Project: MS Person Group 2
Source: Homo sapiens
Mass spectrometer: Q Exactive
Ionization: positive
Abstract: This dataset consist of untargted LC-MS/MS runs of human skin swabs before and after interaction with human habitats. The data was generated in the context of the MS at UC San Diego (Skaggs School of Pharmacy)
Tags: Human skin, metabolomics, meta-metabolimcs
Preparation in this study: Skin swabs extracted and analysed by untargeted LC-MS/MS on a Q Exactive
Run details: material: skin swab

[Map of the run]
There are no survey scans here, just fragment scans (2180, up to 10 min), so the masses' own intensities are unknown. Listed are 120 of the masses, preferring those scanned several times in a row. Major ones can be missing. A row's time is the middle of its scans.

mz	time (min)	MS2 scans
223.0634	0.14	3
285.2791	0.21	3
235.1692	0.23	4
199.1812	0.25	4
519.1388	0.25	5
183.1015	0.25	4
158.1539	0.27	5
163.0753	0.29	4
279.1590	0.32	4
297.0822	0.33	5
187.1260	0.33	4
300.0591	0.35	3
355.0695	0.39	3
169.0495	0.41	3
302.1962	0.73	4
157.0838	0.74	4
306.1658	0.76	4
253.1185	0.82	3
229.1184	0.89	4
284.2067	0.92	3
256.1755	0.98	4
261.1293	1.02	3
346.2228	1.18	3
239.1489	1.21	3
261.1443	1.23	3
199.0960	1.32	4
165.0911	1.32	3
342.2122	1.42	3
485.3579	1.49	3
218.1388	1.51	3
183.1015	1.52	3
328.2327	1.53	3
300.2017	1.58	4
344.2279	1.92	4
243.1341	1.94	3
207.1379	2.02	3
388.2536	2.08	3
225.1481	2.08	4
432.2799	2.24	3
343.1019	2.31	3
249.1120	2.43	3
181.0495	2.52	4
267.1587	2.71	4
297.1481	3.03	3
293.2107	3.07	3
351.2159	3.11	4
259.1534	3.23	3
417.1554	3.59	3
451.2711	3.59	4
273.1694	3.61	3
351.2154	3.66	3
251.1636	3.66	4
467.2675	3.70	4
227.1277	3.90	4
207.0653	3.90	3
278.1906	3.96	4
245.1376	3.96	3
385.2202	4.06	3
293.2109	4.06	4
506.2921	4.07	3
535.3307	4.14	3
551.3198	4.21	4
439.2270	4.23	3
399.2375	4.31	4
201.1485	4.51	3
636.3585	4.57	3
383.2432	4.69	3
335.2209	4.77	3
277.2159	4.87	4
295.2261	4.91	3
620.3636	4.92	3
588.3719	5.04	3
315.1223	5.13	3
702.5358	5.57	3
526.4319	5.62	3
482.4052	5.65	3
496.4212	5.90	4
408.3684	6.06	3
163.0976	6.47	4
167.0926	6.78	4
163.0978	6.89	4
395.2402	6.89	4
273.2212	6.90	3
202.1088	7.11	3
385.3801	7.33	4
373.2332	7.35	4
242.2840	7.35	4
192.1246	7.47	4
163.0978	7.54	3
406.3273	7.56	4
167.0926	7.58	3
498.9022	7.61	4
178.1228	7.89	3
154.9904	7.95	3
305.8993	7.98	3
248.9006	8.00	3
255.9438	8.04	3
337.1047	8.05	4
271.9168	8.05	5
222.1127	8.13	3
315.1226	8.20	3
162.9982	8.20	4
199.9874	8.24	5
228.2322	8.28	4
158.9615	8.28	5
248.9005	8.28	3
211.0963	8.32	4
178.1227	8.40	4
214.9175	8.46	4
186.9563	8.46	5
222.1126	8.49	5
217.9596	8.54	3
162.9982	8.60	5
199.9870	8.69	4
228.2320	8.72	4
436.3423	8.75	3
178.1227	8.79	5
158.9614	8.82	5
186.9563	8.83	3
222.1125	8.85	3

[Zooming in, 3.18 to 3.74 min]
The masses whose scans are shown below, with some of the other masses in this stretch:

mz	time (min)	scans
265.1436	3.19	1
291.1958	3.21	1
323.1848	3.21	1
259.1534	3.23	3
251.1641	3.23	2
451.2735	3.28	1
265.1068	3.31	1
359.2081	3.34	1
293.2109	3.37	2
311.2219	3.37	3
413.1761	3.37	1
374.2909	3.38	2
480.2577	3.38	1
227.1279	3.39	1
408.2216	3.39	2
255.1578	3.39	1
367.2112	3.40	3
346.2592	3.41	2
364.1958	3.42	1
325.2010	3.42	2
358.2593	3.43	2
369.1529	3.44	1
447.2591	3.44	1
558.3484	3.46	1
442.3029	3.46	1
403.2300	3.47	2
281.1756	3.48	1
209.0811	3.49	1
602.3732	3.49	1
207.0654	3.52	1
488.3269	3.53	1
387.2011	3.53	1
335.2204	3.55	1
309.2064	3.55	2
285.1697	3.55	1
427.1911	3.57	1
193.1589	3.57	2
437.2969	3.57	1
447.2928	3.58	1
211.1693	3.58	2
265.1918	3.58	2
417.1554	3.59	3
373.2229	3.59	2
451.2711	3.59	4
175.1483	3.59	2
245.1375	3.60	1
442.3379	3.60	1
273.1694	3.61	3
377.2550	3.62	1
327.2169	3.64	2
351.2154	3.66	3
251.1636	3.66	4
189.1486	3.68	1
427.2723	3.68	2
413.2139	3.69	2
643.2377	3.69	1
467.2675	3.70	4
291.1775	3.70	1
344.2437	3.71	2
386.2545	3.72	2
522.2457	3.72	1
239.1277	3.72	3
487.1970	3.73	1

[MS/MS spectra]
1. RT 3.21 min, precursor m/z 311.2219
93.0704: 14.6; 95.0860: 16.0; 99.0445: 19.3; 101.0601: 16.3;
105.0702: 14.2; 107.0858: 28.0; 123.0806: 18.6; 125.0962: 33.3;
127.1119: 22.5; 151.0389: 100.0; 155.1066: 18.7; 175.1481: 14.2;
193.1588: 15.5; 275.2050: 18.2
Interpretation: The ion is C18H31O4+. (p = 0.99).
Peak assignments:
- 193.1588 C13H21O+
- 175.1481 C13H19+
- 155.1066 C9H15O2+
- 151.0389 C8H7O3+
- 127.1119 C8H15O+
- 125.0962 C8H13O+
- 123.0806 C8H11O+
- 107.0858 C8H11+
- 105.0702 C8H9+
- 101.0601 C5H9O2+
- 99.0445 C5H7O2+
- 95.0860 C7H11+
- 93.0704 C7H9+

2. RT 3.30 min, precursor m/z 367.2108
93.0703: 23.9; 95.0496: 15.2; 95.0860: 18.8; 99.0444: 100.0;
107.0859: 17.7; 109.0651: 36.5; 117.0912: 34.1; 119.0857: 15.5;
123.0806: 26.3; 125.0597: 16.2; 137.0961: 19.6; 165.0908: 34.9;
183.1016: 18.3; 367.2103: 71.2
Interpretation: The ion is C20H31O6+. A better scan would help confirm this. (p = 0.95).
Peak assignments:
- 367.2103 precursor
- 183.1016 C10H15O3+
- 165.0908 C10H13O2+
- 137.0961 C9H13O+
- 125.0597 C7H9O2+
- 123.0806 C8H11O+
- 119.0857 C9H11+
- 117.0912 C6H13O2+
- 109.0651 C7H9O+
- 107.0859 C8H11+
- 99.0444 C5H7O2+
- 95.0860 C7H11+
- 95.0496 C6H7O+
- 93.0703 C7H9+

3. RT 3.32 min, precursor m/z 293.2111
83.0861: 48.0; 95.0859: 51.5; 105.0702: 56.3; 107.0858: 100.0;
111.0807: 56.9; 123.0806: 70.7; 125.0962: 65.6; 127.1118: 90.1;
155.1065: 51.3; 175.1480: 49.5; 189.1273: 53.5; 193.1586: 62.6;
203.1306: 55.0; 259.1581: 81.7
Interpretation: The ion is C18H29O3+. (p = 1.00).
Peak assignments:
- 193.1586 C13H21O+
- 189.1273 C13H17O+
- 175.1480 C13H19+
- 155.1065 C9H15O2+
- 127.1118 C8H15O+
- 125.0962 C8H13O+
- 123.0806 C8H11O+
- 111.0807 C7H11O+
- 107.0858 C8H11+
- 105.0702 C8H9+
- 95.0859 C7H11+
- 83.0861 C6H11+

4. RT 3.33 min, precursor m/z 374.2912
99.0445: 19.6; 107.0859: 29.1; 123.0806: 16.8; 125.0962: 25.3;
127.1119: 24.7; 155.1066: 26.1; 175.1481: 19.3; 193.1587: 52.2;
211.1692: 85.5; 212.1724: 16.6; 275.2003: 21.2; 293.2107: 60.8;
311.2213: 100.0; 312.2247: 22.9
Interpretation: Ranked ion formulas (unconfirmed): C20H40NO5+, score 0.39. Small ions: 127.1119 C8H15O+, 125.0962 C8H13O+, 123.0806 C8H11O+, 107.0859 C8H11+, 99.0445 C5H7O2+.

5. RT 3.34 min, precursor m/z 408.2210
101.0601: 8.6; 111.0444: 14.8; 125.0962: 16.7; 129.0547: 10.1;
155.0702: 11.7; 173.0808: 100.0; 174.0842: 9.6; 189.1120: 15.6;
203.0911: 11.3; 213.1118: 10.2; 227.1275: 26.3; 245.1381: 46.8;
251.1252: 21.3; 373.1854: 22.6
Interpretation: Ion C18H34NO9+, likely [M+NH4]+ of C18H30O9; structure open. A better scan would help confirm this. (p = 0.84).
Structure candidates for C18H30O9 [M+NH4]+, most likely first:
- O=C(O)CCCCC(=O)OCCCCOC(=O)CCCCC(=O)OCCO (in silico) 0.11
- something else 0.89
Peak assignments:
- 373.1854 C18H29O8+ loss of H2O + NH3
- 245.1381 C12H21O5+
- 227.1275 C12H19O4+
- 213.1118 C11H17O4+
- 203.0911 C9H15O5+
- 189.1120 C9H17O4+
- 173.0808 C8H13O4+
- 155.0702 C8H11O3+
- 129.0547 C6H9O3+
- 125.0962 C8H13O+
- 111.0444 C6H7O2+
- 101.0601 C5H9O2+

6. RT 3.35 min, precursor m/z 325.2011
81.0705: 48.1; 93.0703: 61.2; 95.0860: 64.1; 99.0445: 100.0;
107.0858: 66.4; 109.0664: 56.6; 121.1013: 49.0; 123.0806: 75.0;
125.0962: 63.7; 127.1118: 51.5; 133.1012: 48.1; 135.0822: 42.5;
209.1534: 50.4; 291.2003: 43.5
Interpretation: Ion C18H29O5+, likely [M+H]+ of C18H28O5; structure open. (p = 0.85).
Structure candidates for C18H28O5 [M+H]+, most likely first:
- Hymeglusin, CC(=CC(=O)O)C=C(C)CC(C)CCCCC1OC(=O)C1CO 0.09
- CC12CC3OCCCC3OC1CC1OC3CCCOC3CC1O2 0.05
- something else 0.86
Peak assignments:
- 209.1534 C13H21O2+
- 133.1012 C10H13+
- 127.1118 C8H15O+
- 125.0962 C8H13O+
- 123.0806 C8H11O+
- 121.1013 C9H13+
- 107.0858 C8H11+
- 99.0445 C5H7O2+
- 95.0860 C7H11+
- 93.0703 C7H9+
- 81.0705 C6H9+

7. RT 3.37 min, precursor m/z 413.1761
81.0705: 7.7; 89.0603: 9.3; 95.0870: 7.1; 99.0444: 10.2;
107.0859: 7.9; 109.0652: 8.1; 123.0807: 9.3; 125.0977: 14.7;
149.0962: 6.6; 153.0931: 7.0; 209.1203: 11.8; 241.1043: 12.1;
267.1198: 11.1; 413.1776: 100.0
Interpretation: Appears at about the same time as scan 5, and together they fit one molecule, C18H30O9, as [M+NH4]+ there and [M+Na]+ here. The ion is then C18H30NaO9+.
Peak assignments:
- 413.1776 precursor
- 267.1198 C12H20NaO5+
- 241.1043 C10H18NaO5+
- 149.0962 C10H13O+
- 123.0807 C8H11O+
- 109.0652 C7H9O+
- 107.0859 C8H11+
- 99.0444 C5H7O2+
- 89.0603 C4H9O2+
- 81.0705 C6H9+

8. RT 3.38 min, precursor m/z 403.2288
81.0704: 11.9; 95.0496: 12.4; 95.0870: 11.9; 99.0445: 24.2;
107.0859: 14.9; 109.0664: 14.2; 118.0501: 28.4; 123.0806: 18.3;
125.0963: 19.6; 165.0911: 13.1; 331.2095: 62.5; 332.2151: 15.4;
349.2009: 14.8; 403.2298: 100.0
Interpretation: Small ions: 125.0963 C8H13O+, 123.0806 C8H11O+, 118.0501 C4H8NO3+, 107.0859 C8H11+, 99.0445 C5H7O2+, 95.0496 C6H7O+, 81.0704 C6H9+.

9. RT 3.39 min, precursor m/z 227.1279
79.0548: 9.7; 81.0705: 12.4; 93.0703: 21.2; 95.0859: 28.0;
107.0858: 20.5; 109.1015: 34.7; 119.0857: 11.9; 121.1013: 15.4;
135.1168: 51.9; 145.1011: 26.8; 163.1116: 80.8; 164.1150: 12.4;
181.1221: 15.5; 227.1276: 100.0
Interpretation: The ion is C12H19O4+. (p = 1.00).
Peak assignments:
- 227.1276 precursor
- 181.1221 C11H17O2+ loss of CH2O2
- 163.1116 C11H15O+ loss of CH2O2 + H2O
- 145.1011 C11H13+
- 135.1168 C10H15+ loss of C2H4O4
- 121.1013 C9H13+
- 119.0857 C9H11+
- 109.1015 C8H13+
- 107.0858 C8H11+
- 95.0859 C7H11+
- 93.0703 C7H9+
- 81.0705 C6H9+
- 79.0548 C6H7+

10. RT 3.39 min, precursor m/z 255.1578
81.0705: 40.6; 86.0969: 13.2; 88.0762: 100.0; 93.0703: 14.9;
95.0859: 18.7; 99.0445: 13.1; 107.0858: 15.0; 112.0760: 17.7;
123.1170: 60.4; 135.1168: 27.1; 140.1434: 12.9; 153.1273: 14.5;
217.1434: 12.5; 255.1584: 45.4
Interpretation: Losses from the precursor: C5H8O4 to 123.1170. Small ions: 135.1168 C10H15+, 123.1170 C9H15+, 107.0858 C8H11+, 99.0445 C5H7O2+, 95.0859 C7H11+, 93.0703 C7H9+, 88.0762 C4H10NO+, 86.0969 C5H12N+, 81.0705 C6H9+.

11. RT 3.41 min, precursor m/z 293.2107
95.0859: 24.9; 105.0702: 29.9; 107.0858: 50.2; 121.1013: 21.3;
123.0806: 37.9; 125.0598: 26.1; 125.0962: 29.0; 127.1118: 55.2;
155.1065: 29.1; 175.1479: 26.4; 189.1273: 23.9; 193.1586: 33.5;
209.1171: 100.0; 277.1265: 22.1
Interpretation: The ion is C18H29O3+. (p = 1.00).
Peak assignments:
- 209.1171 C12H17O3+ loss of C6H12
- 193.1586 C13H21O+
- 189.1273 C13H17O+
- 175.1479 C13H19+
- 155.1065 C9H15O2+
- 127.1118 C8H15O+
- 125.0962 C8H13O+
- 125.0598 C7H9O2+
- 123.0806 C8H11O+
- 121.1013 C9H13+
- 107.0858 C8H11+
- 105.0702 C8H9+
- 95.0859 C7H11+

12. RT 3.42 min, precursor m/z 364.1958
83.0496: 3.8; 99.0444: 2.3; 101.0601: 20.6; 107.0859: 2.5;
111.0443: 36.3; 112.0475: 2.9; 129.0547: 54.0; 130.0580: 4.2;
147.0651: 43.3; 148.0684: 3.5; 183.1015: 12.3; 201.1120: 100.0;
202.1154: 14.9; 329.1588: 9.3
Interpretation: Tentatively 6-[4-(5-carboxypentanoyloxy)butoxy]-6-oxohexanoic acid, O=C(O)CCCCC(=O)OCCCCOC(=O)CCCCC(=O)O (C16H26O8, [M+NH4]+). (p = 0.62). Class: Carboxylic acids and derivatives.
Structure candidates for C16H26O8 [M+NH4]+, most likely first:
- 6-[4-(5-carboxypentanoyloxy)butoxy]-6-oxohexanoic acid, O=C(O)CCCCC(=O)OCCCCOC(=O)CCCCC(=O)O 0.62
- 6-[3-(5-carboxypentanoyloxy)butoxy]-6-oxohexanoic acid, CC(CCOC(=O)CCCCC(=O)O)OC(=O)CCCCC(=O)O 0.15
- something else 0.23
Peak assignments:
- 329.1588 C16H25O7+ loss of H2O + NH3
- 201.1120 C10H17O4+
- 183.1015 C10H15O3+
- 147.0651 C6H11O4+
- 129.0547 C6H9O3+
- 111.0443 C6H7O2+
- 101.0601 C5H9O2+

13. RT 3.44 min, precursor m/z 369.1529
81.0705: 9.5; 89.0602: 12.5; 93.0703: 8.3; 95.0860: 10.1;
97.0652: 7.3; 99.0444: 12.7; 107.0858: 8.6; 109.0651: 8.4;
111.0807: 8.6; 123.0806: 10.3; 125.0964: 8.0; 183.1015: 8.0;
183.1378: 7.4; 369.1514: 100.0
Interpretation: Tentatively 6-[4-(5-carboxypentanoyloxy)butoxy]-6-oxohexanoic acid, O=C(O)CCCCC(=O)OCCCCOC(=O)CCCCC(=O)O (C16H26O8, [M+Na]+). This ion alone may not settle the call. (p = 0.53).
Peak assignments:
- 369.1514 precursor
- 183.1378 C11H19O2+
- 183.1015 C10H15O3+
- 125.0964 C8H13O+
- 123.0806 C8H11O+
- 111.0807 C7H11O+
- 109.0651 C7H9O+
- 107.0858 C8H11+
- 99.0444 C5H7O2+
- 97.0652 C6H9O+
- 95.0860 C7H11+
- 93.0703 C7H9+
- 89.0602 C4H9O2+
- 81.0705 C6H9+

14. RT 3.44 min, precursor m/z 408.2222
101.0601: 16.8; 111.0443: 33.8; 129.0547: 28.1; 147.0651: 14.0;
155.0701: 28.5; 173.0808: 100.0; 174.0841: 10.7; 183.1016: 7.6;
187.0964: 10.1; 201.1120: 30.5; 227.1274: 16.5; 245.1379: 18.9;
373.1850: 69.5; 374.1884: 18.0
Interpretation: Ion C18H34NO9+, likely [M+NH4]+ of C18H30O9; structure open. (p = 0.97).
Structure candidates for C18H30O9 [M+NH4]+, most likely first:
- O=C(O)CCCCC(=O)OCCCCOC(=O)CCCCC(=O)OCCO (in silico) 0.13
- something else 0.87
Peak assignments:
- 373.1850 C18H29O8+ loss of H2O + NH3
- 245.1379 C12H21O5+
- 227.1274 C12H19O4+
- 201.1120 C10H17O4+
- 187.0964 C9H15O4+
- 183.1016 C10H15O3+
- 173.0808 C8H13O4+
- 155.0701 C8H11O3+
- 147.0651 C6H11O4+
- 129.0547 C6H9O3+
- 111.0443 C6H7O2+
- 101.0601 C5H9O2+

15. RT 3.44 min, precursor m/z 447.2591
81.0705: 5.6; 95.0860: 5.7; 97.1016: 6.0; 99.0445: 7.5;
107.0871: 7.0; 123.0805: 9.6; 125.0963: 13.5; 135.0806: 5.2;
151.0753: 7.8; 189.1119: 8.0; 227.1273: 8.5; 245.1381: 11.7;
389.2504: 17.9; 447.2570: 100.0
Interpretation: Small ions: 135.0806 C9H11O+, 125.0963 C8H13O+, 123.0805 C8H11O+, 99.0445 C5H7O2+, 97.1016 C7H13+, 95.0860 C7H11+, 81.0705 C6H9+.

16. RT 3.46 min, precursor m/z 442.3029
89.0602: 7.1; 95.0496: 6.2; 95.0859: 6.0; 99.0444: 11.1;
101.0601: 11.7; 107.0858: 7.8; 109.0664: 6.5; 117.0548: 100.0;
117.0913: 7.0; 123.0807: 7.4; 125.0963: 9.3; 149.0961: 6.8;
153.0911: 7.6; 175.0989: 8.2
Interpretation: Ranked ion formulas (unconfirmed): C20H44NO9+, score 0.27. Small ions: 125.0963 C8H13O+, 123.0807 C8H11O+, 117.0913 C6H13O2+, 117.0548 C5H9O3+, 107.0858 C8H11+, 101.0601 C5H9O2+, 99.0444 C5H7O2+, 95.0859 C7H11+, 95.0496 C6H7O+, 89.0602 C4H9O2+.

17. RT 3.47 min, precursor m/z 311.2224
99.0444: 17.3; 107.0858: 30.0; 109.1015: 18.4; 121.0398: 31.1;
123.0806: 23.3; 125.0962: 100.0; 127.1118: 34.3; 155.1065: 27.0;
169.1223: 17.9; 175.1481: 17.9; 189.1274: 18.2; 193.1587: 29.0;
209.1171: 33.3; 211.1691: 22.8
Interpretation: The ion is C18H31O4+. (p = 1.00).
Peak assignments:
- 211.1691 C13H23O2+
- 209.1171 C12H17O3+
- 193.1587 C13H21O+
- 175.1481 C13H19+
- 169.1223 C10H17O2+
- 155.1065 C9H15O2+
- 127.1118 C8H15O+
- 125.0962 C8H13O+
- 123.0806 C8H11O+
- 109.1015 C8H13+
- 107.0858 C8H11+
- 99.0444 C5H7O2+

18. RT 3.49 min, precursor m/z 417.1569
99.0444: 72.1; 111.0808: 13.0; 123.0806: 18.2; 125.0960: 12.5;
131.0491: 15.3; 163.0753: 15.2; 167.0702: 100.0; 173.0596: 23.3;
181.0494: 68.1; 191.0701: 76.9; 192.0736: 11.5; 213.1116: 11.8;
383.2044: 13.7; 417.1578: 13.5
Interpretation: The ion is C22H25O8+. (p = 0.96).
Peak assignments:
- 417.1578 precursor
- 213.1116 C11H17O4+
- 191.0701 C11H11O3+
- 181.0494 C9H9O4+
- 173.0596 C11H9O2+
- 167.0702 C9H11O3+
- 163.0753 C10H11O2+
- 131.0491 C9H7O+
- 125.0960 C8H13O+
- 123.0806 C8H11O+
- 111.0808 C7H11O+
- 99.0444 C5H7O2+

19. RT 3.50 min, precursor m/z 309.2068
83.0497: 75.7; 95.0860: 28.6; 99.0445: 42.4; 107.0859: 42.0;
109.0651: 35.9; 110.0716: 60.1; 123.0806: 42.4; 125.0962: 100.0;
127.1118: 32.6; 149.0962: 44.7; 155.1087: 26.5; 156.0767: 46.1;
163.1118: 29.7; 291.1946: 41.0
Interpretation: The ion is C18H29O4+. (p = 0.99).
Peak assignments:
- 291.1946 C18H27O3+ loss of H2O
- 163.1118 C11H15O+
- 149.0962 C10H13O+
- 127.1118 C8H15O+
- 125.0962 C8H13O+
- 123.0806 C8H11O+
- 109.0651 C7H9O+
- 107.0859 C8H11+
- 99.0445 C5H7O2+
- 95.0860 C7H11+
- 83.0497 C5H7O+

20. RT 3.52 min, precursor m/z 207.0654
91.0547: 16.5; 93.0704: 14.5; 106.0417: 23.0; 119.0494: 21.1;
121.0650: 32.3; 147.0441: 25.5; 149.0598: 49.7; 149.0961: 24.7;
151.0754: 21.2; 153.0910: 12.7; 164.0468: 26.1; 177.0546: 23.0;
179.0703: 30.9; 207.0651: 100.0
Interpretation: The ion is C11H11O4+. (p = 1.00).
Peak assignments:
- 207.0651 precursor
- 179.0703 C10H11O3+ loss of CO
- 177.0546 C10H9O3+ loss of CH2O
- 164.0468 C9H8O3+•
- 151.0754 C9H11O2+ loss of C2O2
- 149.0598 C9H9O2+ loss of C2H2O2
- 147.0441 C9H7O2+ loss of C2H4O2
- 121.0650 C8H9O+ loss of C3H2O3
- 119.0494 C8H7O+ loss of C3H4O3
- 106.0417 C7H6O+•
- 93.0704 C7H9+
- 91.0547 C7H7+

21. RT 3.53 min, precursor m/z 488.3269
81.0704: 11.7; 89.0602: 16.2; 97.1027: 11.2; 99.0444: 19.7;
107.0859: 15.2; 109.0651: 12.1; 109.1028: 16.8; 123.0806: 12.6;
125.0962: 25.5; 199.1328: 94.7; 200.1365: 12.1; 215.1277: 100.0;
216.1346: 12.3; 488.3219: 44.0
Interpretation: Small ions: 125.0962 C8H13O+, 123.0806 C8H11O+, 109.0651 C7H9O+, 107.0859 C8H11+, 99.0444 C5H7O2+, 89.0602 C4H9O2+, 81.0704 C6H9+.

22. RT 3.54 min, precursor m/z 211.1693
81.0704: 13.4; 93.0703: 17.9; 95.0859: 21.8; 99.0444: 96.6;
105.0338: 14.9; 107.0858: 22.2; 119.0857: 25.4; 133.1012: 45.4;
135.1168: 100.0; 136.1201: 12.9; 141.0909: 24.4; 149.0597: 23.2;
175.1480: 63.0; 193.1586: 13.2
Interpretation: Ion C13H23O2+, likely [M+H]+ of C13H22O2; structure open. (p = 0.96).
Peak assignments:
- 193.1586 C13H21O+ loss of H2O
- 175.1480 C13H19+ loss of 2 H2O
- 141.0909 C8H13O2+ loss of C5H10
- 135.1168 C10H15+ loss of C3H8O2
- 133.1012 C10H13+
- 107.0858 C8H11+
- 99.0444 C5H7O2+
- 95.0859 C7H11+
- 93.0703 C7H9+
- 81.0704 C6H9+

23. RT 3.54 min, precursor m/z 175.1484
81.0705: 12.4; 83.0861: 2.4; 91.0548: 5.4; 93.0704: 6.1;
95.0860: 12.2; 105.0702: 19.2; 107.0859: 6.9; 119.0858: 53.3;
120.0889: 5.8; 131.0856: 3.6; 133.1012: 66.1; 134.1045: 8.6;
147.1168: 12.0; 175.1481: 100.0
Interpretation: Comes out with scan 22, and together they fit one molecule, C13H22O2, as [M+H]+ there and [M+H-2H2O]+ here. That would make the ion C13H19+.
Structure candidates for C13H20O [M+H-H2O]+, most likely first:
- 2,5,5-trimethyl-1,3,6,7-tetrahydronaphthalen-2-ol, CC1(O)CC=C2C(=CCCC2(C)C)C1 0.12
- CC1=CC2=CC(O)CC(C)(C)C2CC1 (in silico) 0.03
- something else 0.85
Peak assignments:
- 175.1481 precursor
- 147.1168 C11H15+ loss of C2H4
- 133.1012 C10H13+ loss of C3H6
- 131.0856 C10H11+ loss of C3H8
- 119.0858 C9H11+ loss of C4H8
- 107.0859 C8H11+ loss of C5H8
- 105.0702 C8H9+ loss of C5H10
- 95.0860 C7H11+ loss of C6H8
- 93.0704 C7H9+ loss of C6H10
- 91.0548 C7H7+ loss of C6H12
- 81.0705 C6H9+ loss of C7H10

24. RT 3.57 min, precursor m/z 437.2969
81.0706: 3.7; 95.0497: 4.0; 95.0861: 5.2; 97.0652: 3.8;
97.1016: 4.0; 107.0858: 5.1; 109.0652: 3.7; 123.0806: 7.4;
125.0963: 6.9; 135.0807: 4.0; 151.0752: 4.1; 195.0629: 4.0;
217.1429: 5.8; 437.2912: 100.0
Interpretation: Small ions: 135.0807 C9H11O+, 125.0963 C8H13O+, 123.0806 C8H11O+, 109.0652 C7H9O+, 107.0858 C8H11+, 97.1016 C7H13+, 97.0652 C6H9O+, 95.0861 C7H11+, 95.0497 C6H7O+, 81.0706 C6H9+.

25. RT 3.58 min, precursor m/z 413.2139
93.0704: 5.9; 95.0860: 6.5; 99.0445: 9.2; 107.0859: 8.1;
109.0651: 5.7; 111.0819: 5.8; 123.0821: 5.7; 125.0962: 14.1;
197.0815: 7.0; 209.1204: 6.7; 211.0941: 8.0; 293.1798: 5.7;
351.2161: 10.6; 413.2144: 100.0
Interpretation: Ion C19H34NaO8+, likely [M+Na]+ of C19H34O8; structure open. This ion alone may not settle the call. (p = 0.92).
Peak assignments:
- 413.2144 precursor
- 351.2161 C18H32NaO5+ loss of CH2O3
- 211.0941 C9H16NaO4+
- 197.0815 C10H13O4+
- 125.0962 C8H13O+
- 109.0651 C7H9O+
- 107.0859 C8H11+
- 99.0445 C5H7O2+
- 95.0860 C7H11+
- 93.0704 C7H9+

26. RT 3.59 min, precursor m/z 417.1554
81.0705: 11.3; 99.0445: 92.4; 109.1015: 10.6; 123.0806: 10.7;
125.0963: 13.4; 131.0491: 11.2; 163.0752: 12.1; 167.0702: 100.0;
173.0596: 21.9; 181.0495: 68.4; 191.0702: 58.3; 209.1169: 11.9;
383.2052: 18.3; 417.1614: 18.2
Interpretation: The ion is C22H25O8+. (p = 0.96).
Peak assignments:
- 209.1169 C12H17O3+
- 191.0702 C11H11O3+
- 181.0495 C9H9O4+
- 173.0596 C11H9O2+
- 167.0702 C9H11O3+
- 163.0752 C10H11O2+
- 131.0491 C9H7O+
- 125.0963 C8H13O+
- 123.0806 C8H11O+
- 109.1015 C8H13+
- 99.0445 C5H7O2+
- 81.0705 C6H9+

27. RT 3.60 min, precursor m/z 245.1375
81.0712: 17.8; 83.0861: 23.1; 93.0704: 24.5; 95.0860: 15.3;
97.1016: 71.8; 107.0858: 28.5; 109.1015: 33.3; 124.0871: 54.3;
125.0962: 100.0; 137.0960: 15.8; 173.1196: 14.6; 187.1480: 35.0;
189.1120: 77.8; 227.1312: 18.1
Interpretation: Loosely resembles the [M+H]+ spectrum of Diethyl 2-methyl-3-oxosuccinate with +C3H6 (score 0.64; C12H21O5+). Ranked ion formulas (unconfirmed): C12H21O5+, score 0.17. Small ions: 125.0962 C8H13O+, 109.1015 C8H13+, 107.0858 C8H11+, 97.1016 C7H13+, 95.0860 C7H11+, 93.0704 C7H9+, 83.0861 C6H11+.

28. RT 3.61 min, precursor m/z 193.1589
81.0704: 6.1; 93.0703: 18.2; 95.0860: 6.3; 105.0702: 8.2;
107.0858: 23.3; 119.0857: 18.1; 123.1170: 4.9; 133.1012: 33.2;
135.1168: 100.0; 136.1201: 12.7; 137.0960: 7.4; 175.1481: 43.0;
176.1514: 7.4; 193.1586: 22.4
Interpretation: Comes out with scan 22, and together they fit one molecule, C13H22O2, as [M+H]+ there and [M+H-H2O]+ here. So this ion is probably C13H21O+.
Structure candidates for C13H20O [M+H]+, most likely first:
- Ionone, CC(=O)C=CC1C(C)=CCCC1(C)C 0.10
- 1-(3-methyl-6-prop-1-en-2-ylcyclohex-2-en-1-yl)propan-2-one, C=C(C)C1CCC(C)=CC1CC(C)=O 0.05
- pseudoionone, CC(=O)C=CC=C(C)CCC=C(C)C 0.04
- something else 0.81
Peak assignments:
- 193.1586 precursor
- 175.1481 C13H19+ loss of H2O
- 137.0960 C9H13O+ loss of C4H8
- 135.1168 C10H15+ loss of C3H6O
- 133.1012 C10H13+ loss of C3H8O
- 123.1170 C9H15+ loss of C4H6O
- 119.0857 C9H11+ loss of C4H10O
- 107.0858 C8H11+ loss of C5H10O
- 105.0702 C8H9+ loss of C5H12O
- 95.0860 C7H11+ loss of C6H10O
- 93.0703 C7H9+
- 81.0704 C6H9+

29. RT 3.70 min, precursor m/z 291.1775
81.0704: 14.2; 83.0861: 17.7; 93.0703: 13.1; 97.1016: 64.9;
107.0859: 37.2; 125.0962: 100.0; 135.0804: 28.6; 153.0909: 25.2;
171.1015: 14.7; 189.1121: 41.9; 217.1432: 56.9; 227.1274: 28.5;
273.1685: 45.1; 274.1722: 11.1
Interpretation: Small ions: 125.0962 C8H13O+, 107.0859 C8H11+, 97.1016 C7H13+, 93.0703 C7H9+, 83.0861 C6H11+, 81.0704 C6H9+.

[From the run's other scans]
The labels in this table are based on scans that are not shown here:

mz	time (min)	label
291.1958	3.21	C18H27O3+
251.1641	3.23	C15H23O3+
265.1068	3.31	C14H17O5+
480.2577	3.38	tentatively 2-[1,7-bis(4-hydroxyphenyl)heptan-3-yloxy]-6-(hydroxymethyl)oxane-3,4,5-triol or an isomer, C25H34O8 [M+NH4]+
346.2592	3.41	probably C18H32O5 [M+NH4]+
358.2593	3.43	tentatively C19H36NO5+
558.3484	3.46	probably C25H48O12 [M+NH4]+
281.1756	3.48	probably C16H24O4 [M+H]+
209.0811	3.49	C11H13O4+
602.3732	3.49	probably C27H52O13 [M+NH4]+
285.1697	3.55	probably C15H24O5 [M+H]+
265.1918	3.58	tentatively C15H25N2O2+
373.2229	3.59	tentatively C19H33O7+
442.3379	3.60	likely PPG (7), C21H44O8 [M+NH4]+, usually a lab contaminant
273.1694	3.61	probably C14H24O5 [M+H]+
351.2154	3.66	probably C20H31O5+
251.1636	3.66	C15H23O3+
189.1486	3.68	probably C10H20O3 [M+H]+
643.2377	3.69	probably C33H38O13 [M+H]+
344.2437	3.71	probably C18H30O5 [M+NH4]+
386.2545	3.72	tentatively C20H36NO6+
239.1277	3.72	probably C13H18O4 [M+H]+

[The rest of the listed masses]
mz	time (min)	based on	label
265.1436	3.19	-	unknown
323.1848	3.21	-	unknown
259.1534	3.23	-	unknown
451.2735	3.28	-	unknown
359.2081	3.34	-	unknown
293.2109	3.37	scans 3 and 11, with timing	probably [M+H-2H2O]+ of the molecule that gives 346.2592 (C18H32O5)
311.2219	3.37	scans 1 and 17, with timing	probably [M+H-H2O]+ of the molecule that gives 346.2592 (C18H32O5)
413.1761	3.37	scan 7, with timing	probably [M+Na]+ of the molecule that gives 408.2216 (C18H30O9)
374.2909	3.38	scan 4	unknown
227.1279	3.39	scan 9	C12H19O4+
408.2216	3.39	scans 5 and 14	probably C18H30O9 [M+NH4]+
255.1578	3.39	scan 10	unknown
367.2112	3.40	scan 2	probably C20H31O6+
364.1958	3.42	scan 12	tentatively 6-[4-(5-carboxypentanoyloxy)butoxy]-6-oxohexanoic acid, C16H26O8 [M+NH4]+, usually a lab contaminant
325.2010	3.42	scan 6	probably C18H28O5 [M+H]+
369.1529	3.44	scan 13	tentatively 6-[4-(5-carboxypentanoyloxy)butoxy]-6-oxohexanoic acid, C16H26O8 [M+Na]+, usually a lab contaminant
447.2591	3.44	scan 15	unknown
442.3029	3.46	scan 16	unknown
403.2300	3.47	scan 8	unknown
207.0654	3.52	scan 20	C11H11O4+
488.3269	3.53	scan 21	unknown
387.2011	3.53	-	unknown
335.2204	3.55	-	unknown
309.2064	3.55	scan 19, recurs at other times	C18H29O4+ (perhaps background, or a peak's tail)
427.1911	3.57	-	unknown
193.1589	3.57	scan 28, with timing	probably [M+H-H2O]+ of the molecule that gives 211.1693 (C13H22O2)
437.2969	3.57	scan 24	unknown
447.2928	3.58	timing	probably [M+Na]+ of the molecule that gives 442.3379 (likely PPG (7)), usually a lab contaminant
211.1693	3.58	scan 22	probably C13H22O2 [M+H]+
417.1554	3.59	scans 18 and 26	C22H25O8+
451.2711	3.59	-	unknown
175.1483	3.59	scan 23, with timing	probably [M+H-2H2O]+ of the molecule that gives 211.1693 (C13H22O2)
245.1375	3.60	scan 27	unknown
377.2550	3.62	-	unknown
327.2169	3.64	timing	probably [M+H]+ of the molecule that gives 344.2437 (C18H30O5)
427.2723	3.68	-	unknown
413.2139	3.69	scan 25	probably C19H34O8 [M+Na]+
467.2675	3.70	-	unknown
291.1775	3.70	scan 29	unknown
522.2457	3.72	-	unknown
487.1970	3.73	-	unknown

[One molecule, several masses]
- At 3.39 min, 2 masses probably come from one molecule, C18H30O9: 408.2216 [M+NH4]+ and 413.1761 [M+Na]+.
- At 3.41 min, 3 masses probably come from one molecule, C18H32O5: 346.2592 [M+NH4]+, 311.2219 [M+H-H2O]+ and 293.2109 [M+H-2H2O]+.
- At 3.58 min, 3 masses probably come from one molecule, C13H22O2: 211.1693 [M+H]+, 193.1589 [M+H-H2O]+ and 175.1483 [M+H-2H2O]+.
- At 3.60 min, 2 masses probably come from one molecule, likely PPG (7) (C21H44O8), usually a lab contaminant: 442.3379 [M+NH4]+ and 447.2928 [M+Na]+.
- At 3.71 min, 2 masses probably come from one molecule, C18H30O5: 344.2437 [M+NH4]+ and 327.2169 [M+H]+.